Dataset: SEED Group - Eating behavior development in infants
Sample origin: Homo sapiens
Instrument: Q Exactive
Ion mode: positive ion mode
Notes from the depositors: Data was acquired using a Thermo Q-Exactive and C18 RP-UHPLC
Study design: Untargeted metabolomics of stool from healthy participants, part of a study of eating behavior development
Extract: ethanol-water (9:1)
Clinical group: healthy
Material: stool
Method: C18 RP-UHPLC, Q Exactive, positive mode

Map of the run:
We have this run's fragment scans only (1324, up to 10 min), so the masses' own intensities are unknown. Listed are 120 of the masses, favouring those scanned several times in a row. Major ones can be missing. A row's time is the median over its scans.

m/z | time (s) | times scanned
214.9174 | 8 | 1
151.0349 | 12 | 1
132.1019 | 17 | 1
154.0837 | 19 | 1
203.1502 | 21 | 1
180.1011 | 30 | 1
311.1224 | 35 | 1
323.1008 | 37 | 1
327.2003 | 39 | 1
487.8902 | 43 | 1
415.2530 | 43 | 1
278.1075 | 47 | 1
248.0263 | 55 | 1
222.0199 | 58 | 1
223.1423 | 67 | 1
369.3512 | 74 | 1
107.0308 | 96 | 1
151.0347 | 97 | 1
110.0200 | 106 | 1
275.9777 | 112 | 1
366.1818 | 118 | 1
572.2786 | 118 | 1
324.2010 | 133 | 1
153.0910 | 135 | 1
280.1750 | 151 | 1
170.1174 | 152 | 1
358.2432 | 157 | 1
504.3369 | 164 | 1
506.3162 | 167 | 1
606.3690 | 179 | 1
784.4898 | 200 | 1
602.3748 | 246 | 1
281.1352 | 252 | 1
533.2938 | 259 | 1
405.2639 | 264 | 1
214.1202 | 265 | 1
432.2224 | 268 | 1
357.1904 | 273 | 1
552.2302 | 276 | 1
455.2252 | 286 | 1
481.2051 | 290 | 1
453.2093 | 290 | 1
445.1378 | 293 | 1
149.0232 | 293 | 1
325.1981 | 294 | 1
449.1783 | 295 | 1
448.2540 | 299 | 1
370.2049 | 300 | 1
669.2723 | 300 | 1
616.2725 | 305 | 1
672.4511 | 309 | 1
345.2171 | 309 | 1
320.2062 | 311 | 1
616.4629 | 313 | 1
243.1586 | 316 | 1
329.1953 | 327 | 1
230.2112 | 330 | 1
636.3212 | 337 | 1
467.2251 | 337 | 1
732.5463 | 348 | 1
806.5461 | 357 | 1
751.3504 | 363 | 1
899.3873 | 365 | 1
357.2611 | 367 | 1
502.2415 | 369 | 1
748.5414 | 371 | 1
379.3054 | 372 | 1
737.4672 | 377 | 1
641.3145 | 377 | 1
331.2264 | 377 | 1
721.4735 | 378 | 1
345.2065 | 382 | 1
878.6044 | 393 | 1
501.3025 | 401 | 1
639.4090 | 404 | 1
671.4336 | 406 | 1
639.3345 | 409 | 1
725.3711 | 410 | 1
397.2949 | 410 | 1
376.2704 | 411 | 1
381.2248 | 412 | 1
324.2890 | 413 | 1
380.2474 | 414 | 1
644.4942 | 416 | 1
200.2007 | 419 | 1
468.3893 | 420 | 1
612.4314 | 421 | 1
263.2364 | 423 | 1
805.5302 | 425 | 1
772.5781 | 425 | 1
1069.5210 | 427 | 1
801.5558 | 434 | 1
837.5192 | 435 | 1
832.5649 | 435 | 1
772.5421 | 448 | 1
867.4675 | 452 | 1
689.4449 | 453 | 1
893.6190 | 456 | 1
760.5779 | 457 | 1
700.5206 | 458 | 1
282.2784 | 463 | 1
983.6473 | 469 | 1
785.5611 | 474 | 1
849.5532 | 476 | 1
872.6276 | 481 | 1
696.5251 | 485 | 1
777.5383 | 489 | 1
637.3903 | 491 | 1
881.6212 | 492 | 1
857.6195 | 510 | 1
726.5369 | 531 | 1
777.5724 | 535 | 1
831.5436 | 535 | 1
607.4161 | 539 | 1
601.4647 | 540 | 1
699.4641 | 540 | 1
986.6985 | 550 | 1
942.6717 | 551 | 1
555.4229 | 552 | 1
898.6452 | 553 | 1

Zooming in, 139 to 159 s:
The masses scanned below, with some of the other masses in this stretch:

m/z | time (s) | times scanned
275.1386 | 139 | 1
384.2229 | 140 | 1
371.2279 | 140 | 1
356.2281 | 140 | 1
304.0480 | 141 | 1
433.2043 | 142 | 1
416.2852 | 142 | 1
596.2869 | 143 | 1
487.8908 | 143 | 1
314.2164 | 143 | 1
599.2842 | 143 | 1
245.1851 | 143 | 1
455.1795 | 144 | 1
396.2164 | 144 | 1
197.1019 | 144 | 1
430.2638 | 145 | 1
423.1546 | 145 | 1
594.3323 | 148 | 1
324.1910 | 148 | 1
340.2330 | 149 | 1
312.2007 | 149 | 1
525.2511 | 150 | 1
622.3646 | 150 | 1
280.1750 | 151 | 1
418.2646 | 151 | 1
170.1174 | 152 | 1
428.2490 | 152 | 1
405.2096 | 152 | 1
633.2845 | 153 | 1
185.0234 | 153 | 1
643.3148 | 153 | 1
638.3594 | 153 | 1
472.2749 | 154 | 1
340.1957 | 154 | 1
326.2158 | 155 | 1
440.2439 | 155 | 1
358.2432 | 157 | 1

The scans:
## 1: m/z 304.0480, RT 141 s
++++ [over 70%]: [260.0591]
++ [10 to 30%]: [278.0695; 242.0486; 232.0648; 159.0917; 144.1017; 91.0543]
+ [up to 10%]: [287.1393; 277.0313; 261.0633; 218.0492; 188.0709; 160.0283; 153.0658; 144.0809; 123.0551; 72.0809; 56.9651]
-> Losses from the precursor: CO2 to 260.0591. By mass alone: 144.0809 C10H10N+, 91.0543 C7H7+, 72.0809 C4H10N+. Possible markers: 91.0543 (benzyl or tropylium). Candidate ion formulas, none certain: C14H11ClN3O3+, score 0.29.

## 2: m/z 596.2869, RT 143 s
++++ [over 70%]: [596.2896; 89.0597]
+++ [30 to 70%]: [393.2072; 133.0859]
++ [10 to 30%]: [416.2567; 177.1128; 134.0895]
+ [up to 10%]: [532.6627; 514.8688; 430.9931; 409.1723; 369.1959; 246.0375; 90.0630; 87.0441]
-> Losses from the precursor: C8H13NO5 to 393.2072. By mass alone: 89.0597 C4H9O2+, 87.0441 C4H7O2+. Possible markers: 89.0597 (polyethylene glycol unit).

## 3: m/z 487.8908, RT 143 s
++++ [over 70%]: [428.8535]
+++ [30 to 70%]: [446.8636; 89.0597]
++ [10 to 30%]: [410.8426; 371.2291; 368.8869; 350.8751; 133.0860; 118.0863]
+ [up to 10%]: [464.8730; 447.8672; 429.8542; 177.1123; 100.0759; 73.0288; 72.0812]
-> Reads as inorganic or metal-containing ion.

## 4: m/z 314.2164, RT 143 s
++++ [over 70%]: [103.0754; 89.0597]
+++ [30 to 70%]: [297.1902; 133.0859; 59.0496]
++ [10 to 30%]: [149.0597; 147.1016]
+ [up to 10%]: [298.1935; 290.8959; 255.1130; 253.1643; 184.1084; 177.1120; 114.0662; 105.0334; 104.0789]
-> Likely hexaethylene glycol monomethyl ether, COCCOCCOCCOCCOCCOCCO (C13H28O7, [M+NH4]+).
Fragment ions:
297.1902 = C13H29O7+ (loss of NH3)
149.0597 = C9H9O2+
147.1016 = C7H15O3+ (*CCOCCOCCOC)
103.0754 = C5H11O2+ (*CCOCCOC)
89.0597 = C4H9O2+
59.0496 = C3H7O+
Ranked candidates for C13H28O7 [M+NH4]+:
hexaethylene glycol monomethyl ether, COCCOCCOCCOCCOCCOCCO (0.78)
none of these (0.22)

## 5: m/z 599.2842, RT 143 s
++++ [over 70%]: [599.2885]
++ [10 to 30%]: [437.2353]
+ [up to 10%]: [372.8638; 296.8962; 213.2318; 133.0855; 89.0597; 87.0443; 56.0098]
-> Ion C24H48NaO15+, likely [M+Na]+ of C24H48O15; structure open. This ion alone may not settle the call.
Fragment ions:
599.2885 = C24H48NaO15+ (precursor)
437.2353 = C18H38NaO10+
89.0597 = C4H9O2+
87.0443 = C4H7O2+

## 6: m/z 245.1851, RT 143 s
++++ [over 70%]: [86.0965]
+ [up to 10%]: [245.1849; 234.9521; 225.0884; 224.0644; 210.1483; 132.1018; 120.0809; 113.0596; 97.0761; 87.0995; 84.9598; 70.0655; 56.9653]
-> Ion C12H25N2O3+, likely [M+H]+ of C12H24N2O3; structure open. Likely class: Carboxylic acids and derivatives.
Fragment ions:
245.1849 = C12H25N2O3+ (precursor)
97.0761 = C5H9N2+
86.0965 = C5H12N+
Ranked candidates for C12H24N2O3 [M+H]+:
Isoleucylisoleucine, CCC(C)C(N)C(=O)NC(C(=O)O)C(C)CC (0.06)
Leucylleucine, CC(C)CC(N)C(=O)NC(CC(C)C)C(=O)O (0.05)
H-Leu-Ile-OH, CCC(C)C(NC(=O)C(N)CC(C)C)C(=O)O (0.05)
H-Ile-Leu-OH, CCC(C)C(N)C(=O)NC(CC(C)C)C(=O)O (0.04)
none of these (0.80)

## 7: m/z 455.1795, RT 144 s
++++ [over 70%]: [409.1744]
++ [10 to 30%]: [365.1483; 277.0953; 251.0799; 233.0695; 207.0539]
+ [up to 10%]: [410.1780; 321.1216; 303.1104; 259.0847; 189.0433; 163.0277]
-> Reads as metal adduct ion.

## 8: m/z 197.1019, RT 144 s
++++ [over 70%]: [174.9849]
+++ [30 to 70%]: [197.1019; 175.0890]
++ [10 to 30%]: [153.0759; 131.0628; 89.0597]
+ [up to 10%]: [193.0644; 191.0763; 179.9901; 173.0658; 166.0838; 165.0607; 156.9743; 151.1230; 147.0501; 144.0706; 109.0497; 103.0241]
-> By mass alone: 89.0597 C4H9O2+.

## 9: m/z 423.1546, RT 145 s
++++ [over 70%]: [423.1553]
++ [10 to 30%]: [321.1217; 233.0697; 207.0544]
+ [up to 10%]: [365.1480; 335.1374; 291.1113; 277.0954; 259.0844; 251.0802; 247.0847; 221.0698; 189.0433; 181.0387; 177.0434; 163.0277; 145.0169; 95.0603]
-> Reads as metal adduct ion.

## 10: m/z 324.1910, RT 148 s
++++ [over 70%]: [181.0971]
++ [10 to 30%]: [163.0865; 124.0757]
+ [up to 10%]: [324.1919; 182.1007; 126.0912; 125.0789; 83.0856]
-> Composition C16H26N3O4+; not identified further. A better scan would help confirm this.
Fragment ions:
324.1919 = C16H26N3O4+ (precursor)
181.0971 = C9H13N2O2+
163.0865 = C9H11N2O+
126.0912 = C7H12NO+
124.0757 = C7H10NO+

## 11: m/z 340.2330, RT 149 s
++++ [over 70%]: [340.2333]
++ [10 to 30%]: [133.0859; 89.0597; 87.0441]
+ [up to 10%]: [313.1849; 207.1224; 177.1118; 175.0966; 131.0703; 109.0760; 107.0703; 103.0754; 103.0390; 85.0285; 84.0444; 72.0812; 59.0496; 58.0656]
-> Ion formula probably C15H34NO7+. This ion alone may not settle the call.
Fragment ions:
340.2333 = C15H34NO7+ (precursor)
207.1224 = C9H19O5+
177.1118 = C8H17O4+
175.0966 = C8H15O4+
131.0703 = C6H11O3+
107.0703 = C4H11O3+
103.0754 = C5H11O2+
103.0390 = C4H7O3+
89.0597 = C4H9O2+
87.0441 = C4H7O2+
85.0285 = C4H5O2+
84.0444 = C4H6NO+
72.0812 = C4H10N+
59.0496 = C3H7O+
58.0656 = C3H8N+

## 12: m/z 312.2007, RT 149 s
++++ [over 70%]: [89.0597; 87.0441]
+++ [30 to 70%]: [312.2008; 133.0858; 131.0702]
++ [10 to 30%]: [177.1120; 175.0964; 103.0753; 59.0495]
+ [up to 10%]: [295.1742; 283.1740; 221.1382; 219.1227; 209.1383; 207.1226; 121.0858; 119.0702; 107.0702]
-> Ion C13H30NO7+, likely [M+NH4]+ of C13H26O7; structure open.
Fragment ions:
312.2008 = C13H30NO7+ (precursor)
295.1742 = C13H27O7+ (loss of NH3)
219.1227 = C10H19O5+
209.1383 = C9H21O5+
207.1226 = C9H19O5+
177.1120 = C8H17O4+
131.0702 = C6H11O3+
107.0702 = C4H11O3+
103.0753 = C5H11O2+
89.0597 = C4H9O2+
87.0441 = C4H7O2+
59.0495 = C3H7O+
Ranked candidates for C13H26O7 [M+NH4]+:
COCCOCCOCCOCCOCCC(=O)OC (0.29)
OCCOCCOCCOCCOCCOCC1CO1 (0.04)
COCCOCCOCCOCCOCCOCC=O (0.04)
none of these (0.63)

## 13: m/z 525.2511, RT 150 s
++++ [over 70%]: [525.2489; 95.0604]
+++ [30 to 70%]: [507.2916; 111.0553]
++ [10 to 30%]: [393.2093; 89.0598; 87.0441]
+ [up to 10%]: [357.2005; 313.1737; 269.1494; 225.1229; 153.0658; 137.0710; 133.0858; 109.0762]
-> Losses from the precursor: C5H8O4 to 393.2093. By mass alone: 137.0710 C7H9N2O+, 111.0553 C5H7N2O+, 109.0762 C6H9N2+, 95.0604 C5H7N2+, 89.0598 C4H9O2+, 87.0441 C4H7O2+. Possible markers: 89.0598 (polyethylene glycol unit).

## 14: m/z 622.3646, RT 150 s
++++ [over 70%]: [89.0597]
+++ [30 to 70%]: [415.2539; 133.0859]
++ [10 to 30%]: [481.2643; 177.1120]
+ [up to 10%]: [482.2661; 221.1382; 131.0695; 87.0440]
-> Ion C26H56NO15+, likely [M+NH4]+ of C26H52O15; structure open.
Fragment ions:
415.2539 = C18H39O10+
177.1120 = C8H17O4+
89.0597 = C4H9O2+
87.0440 = C4H7O2+
Ranked candidates for C26H52O15 [M+NH4]+:
CC1OC(OCCOCCOCCOCCOCCOCCOCCOCCOCCOCCO)C(O)C(O)C1O (in silico) (0.10)
OCCOCCOCCOCCOCCOCCOCCOCCOCCOCCOC1CC(O)C(O)C(CO)O1 (in silico) (0.03)
none of these (0.87)

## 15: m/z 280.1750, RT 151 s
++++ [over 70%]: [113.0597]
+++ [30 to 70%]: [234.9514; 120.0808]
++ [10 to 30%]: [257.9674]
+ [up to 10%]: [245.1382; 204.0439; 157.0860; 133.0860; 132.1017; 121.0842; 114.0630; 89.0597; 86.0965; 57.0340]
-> Composition C12H26NO6+; not identified further.
Fragment ions:
245.1382 = C12H21O5+ (loss of H2O + NH3)
113.0597 = C6H9O2+
89.0597 = C4H9O2+

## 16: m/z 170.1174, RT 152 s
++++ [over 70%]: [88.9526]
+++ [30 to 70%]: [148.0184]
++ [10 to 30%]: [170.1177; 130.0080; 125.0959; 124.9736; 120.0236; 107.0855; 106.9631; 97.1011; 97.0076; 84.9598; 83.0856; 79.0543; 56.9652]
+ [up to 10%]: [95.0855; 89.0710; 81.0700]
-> Composition C9H16NO2+; not identified further. Much of the strong signal is not assigned to this ion.

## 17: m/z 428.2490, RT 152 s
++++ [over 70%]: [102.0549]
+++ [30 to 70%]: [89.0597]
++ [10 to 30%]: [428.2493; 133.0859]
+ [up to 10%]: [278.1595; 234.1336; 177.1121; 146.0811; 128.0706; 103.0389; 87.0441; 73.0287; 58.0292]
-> Ion C18H38NO10+, likely [M+H]+ of C18H37NO10; structure open.
Fragment ions:
428.2493 = C18H38NO10+ (precursor)
102.0549 = C4H8NO2+
89.0597 = C4H9O2+
87.0441 = C4H7O2+
73.0287 = C3H5O2+
Ranked candidates for C18H37NO10 [M+H]+:
NC(=O)COCCOCCOCCOCCOCCOCCOCCOCCO (in silico) (0.06)
CNC(=O)OCCOCCOCCOCCOCCOCCOCCOCCO (in silico) (0.06)
none of these (0.88)

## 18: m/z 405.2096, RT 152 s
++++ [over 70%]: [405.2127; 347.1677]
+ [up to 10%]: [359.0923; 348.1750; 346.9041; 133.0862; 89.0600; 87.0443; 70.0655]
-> By mass alone: 89.0600 C4H9O2+, 87.0443 C4H7O2+.

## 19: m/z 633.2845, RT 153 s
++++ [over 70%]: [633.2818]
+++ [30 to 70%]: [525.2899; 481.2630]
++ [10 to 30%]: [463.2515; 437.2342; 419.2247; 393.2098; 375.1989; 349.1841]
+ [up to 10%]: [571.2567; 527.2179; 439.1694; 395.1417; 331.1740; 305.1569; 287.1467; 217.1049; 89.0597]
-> Ion formula probably C27H42N6NaO10+. This ion alone may not settle the call.
Fragment ions:
633.2818 = C27H42N6NaO10+ (precursor)
527.2179 = C20H34N5NaO10+•
89.0597 = C4H9O2+

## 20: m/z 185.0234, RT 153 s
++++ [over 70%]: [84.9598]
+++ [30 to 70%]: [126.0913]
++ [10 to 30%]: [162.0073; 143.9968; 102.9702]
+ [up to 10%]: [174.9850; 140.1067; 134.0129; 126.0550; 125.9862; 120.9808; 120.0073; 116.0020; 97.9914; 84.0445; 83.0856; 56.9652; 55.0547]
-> Reads as calcium adduct ion (CaC5H9N2O3+).

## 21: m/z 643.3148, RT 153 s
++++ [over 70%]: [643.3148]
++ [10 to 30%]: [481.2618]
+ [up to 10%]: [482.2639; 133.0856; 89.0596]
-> Ion formula probably C26H52NaO16+. A better scan would help confirm this.
Fragment ions:
643.3148 = C26H52NaO16+ (precursor)
481.2618 = C20H42NaO11+
89.0596 = C4H9O2+

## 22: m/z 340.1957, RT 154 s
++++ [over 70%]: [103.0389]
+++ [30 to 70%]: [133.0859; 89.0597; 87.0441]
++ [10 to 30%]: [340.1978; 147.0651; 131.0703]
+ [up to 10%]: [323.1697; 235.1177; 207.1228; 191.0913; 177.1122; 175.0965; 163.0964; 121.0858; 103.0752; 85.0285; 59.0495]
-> [M+NH4]+ of C14H26O8; best candidate, uncertain: 1,4,7,10,13,16,19-heptaoxacyclohenicosan-2-one, O=C1COCCOCCOCCOCCOCCOCCO1.
Fragment ions:
340.1978 = C14H30NO8+ (precursor)
323.1697 = C14H27O8+ (loss of NH3)
235.1177 = C10H19O6+
207.1228 = C9H19O5+
191.0913 = C8H15O5+
175.0965 = C8H15O4+
147.0651 = C6H11O4+
131.0703 = C6H11O3+
121.0858 = C5H13O3+
103.0752 = C5H11O2+
103.0389 = C4H7O3+
89.0597 = C4H9O2+
87.0441 = C4H7O2+
59.0495 = C3H7O+
Ranked candidates for C14H26O8 [M+NH4]+:
1,4,7,10,13,16,19-heptaoxacyclohenicosan-2-one, O=C1COCCOCCOCCOCCOCCOCCO1 (0.64)
none of these (0.36)

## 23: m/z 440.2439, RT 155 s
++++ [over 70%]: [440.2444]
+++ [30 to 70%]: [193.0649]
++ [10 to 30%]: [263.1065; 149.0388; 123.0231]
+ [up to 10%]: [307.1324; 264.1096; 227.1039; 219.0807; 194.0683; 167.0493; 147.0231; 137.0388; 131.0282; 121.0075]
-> Ion formula probably C17H39NNaO10+. This ion alone may not settle the call.

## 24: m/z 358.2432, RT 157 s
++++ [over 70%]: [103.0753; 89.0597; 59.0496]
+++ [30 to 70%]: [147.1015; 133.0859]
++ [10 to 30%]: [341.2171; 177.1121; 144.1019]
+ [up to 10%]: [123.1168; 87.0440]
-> Likely COCCOCCOCCOCCOCCOCCOCCO (C15H32O8, [M+NH4]+). Likely class: Organooxygen compounds.
Fragment ions:
341.2171 = C15H33O8+ (loss of NH3)
177.1121 = C8H17O4+
147.1015 = C7H15O3+ (*CCOCCOCCOC)
103.0753 = C5H11O2+ (*CCOCCOC)
89.0597 = C4H9O2+
87.0440 = C4H7O2+
59.0496 = C3H7O+
Ranked candidates for C15H32O8 [M+NH4]+:
COCCOCCOCCOCCOCCOCCOCCO (0.79)
none of these (0.21)

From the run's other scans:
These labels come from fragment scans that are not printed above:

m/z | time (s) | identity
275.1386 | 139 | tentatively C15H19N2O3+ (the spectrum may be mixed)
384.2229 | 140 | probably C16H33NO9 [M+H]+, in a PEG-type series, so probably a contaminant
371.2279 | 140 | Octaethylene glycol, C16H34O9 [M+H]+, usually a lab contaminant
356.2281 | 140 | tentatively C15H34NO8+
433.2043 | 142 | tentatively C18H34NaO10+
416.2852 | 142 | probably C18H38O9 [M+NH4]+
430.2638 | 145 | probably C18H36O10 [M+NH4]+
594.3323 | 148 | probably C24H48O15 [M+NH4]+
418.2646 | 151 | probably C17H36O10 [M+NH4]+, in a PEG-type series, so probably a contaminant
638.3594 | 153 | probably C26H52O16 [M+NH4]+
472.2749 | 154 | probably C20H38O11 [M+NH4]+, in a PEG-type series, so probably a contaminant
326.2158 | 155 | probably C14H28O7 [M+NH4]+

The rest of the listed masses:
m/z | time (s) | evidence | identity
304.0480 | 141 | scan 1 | unassigned
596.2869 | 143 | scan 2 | unassigned
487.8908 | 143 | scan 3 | probably an inorganic or metal-containing ion
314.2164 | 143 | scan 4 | likely hexaethylene glycol monomethyl ether, C13H28O7 [M+NH4]+, usually a lab contaminant
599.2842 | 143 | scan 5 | probably C24H48O15 [M+Na]+
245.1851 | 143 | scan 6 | probably C12H24N2O3 [M+H]+
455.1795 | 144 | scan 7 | probably a metal adduct ion
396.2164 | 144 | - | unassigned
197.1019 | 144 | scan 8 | unassigned
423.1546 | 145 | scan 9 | probably a metal adduct ion
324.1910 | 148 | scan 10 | probably C16H26N3O4+
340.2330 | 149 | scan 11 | tentatively C15H34NO7+
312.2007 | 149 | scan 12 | probably C13H26O7 [M+NH4]+
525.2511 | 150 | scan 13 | unassigned
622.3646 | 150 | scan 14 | probably C26H52O15 [M+NH4]+
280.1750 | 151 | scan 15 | C12H26NO6+
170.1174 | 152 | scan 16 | probably C9H16NO2+ (the spectrum may be mixed)
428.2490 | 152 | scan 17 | probably C18H37NO10 [M+H]+, in a PEG-type series, so probably a contaminant
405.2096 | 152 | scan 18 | unassigned
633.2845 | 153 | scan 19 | tentatively C27H42N6NaO10+
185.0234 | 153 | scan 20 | probably a calcium adduct ion
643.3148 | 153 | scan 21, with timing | probably [M+Na]+ of the molecule that gives 638.3594 (C26H52O16)
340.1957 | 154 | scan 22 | tentatively 1,4,7,10,13,16,19-heptaoxacyclohenicosan-2-one, C14H26O8 [M+NH4]+, usually a lab contaminant
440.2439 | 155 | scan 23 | tentatively C17H39NNaO10+
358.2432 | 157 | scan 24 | likely COCCOCCOCCOCCOCCOCCOCCO, C15H32O8 [M+NH4]+, usually a lab contaminant

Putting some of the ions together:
- At 153 s, 2 masses probably come from one molecule, C26H52O16: 638.3594 [M+NH4]+ and 643.3148 [M+Na]+.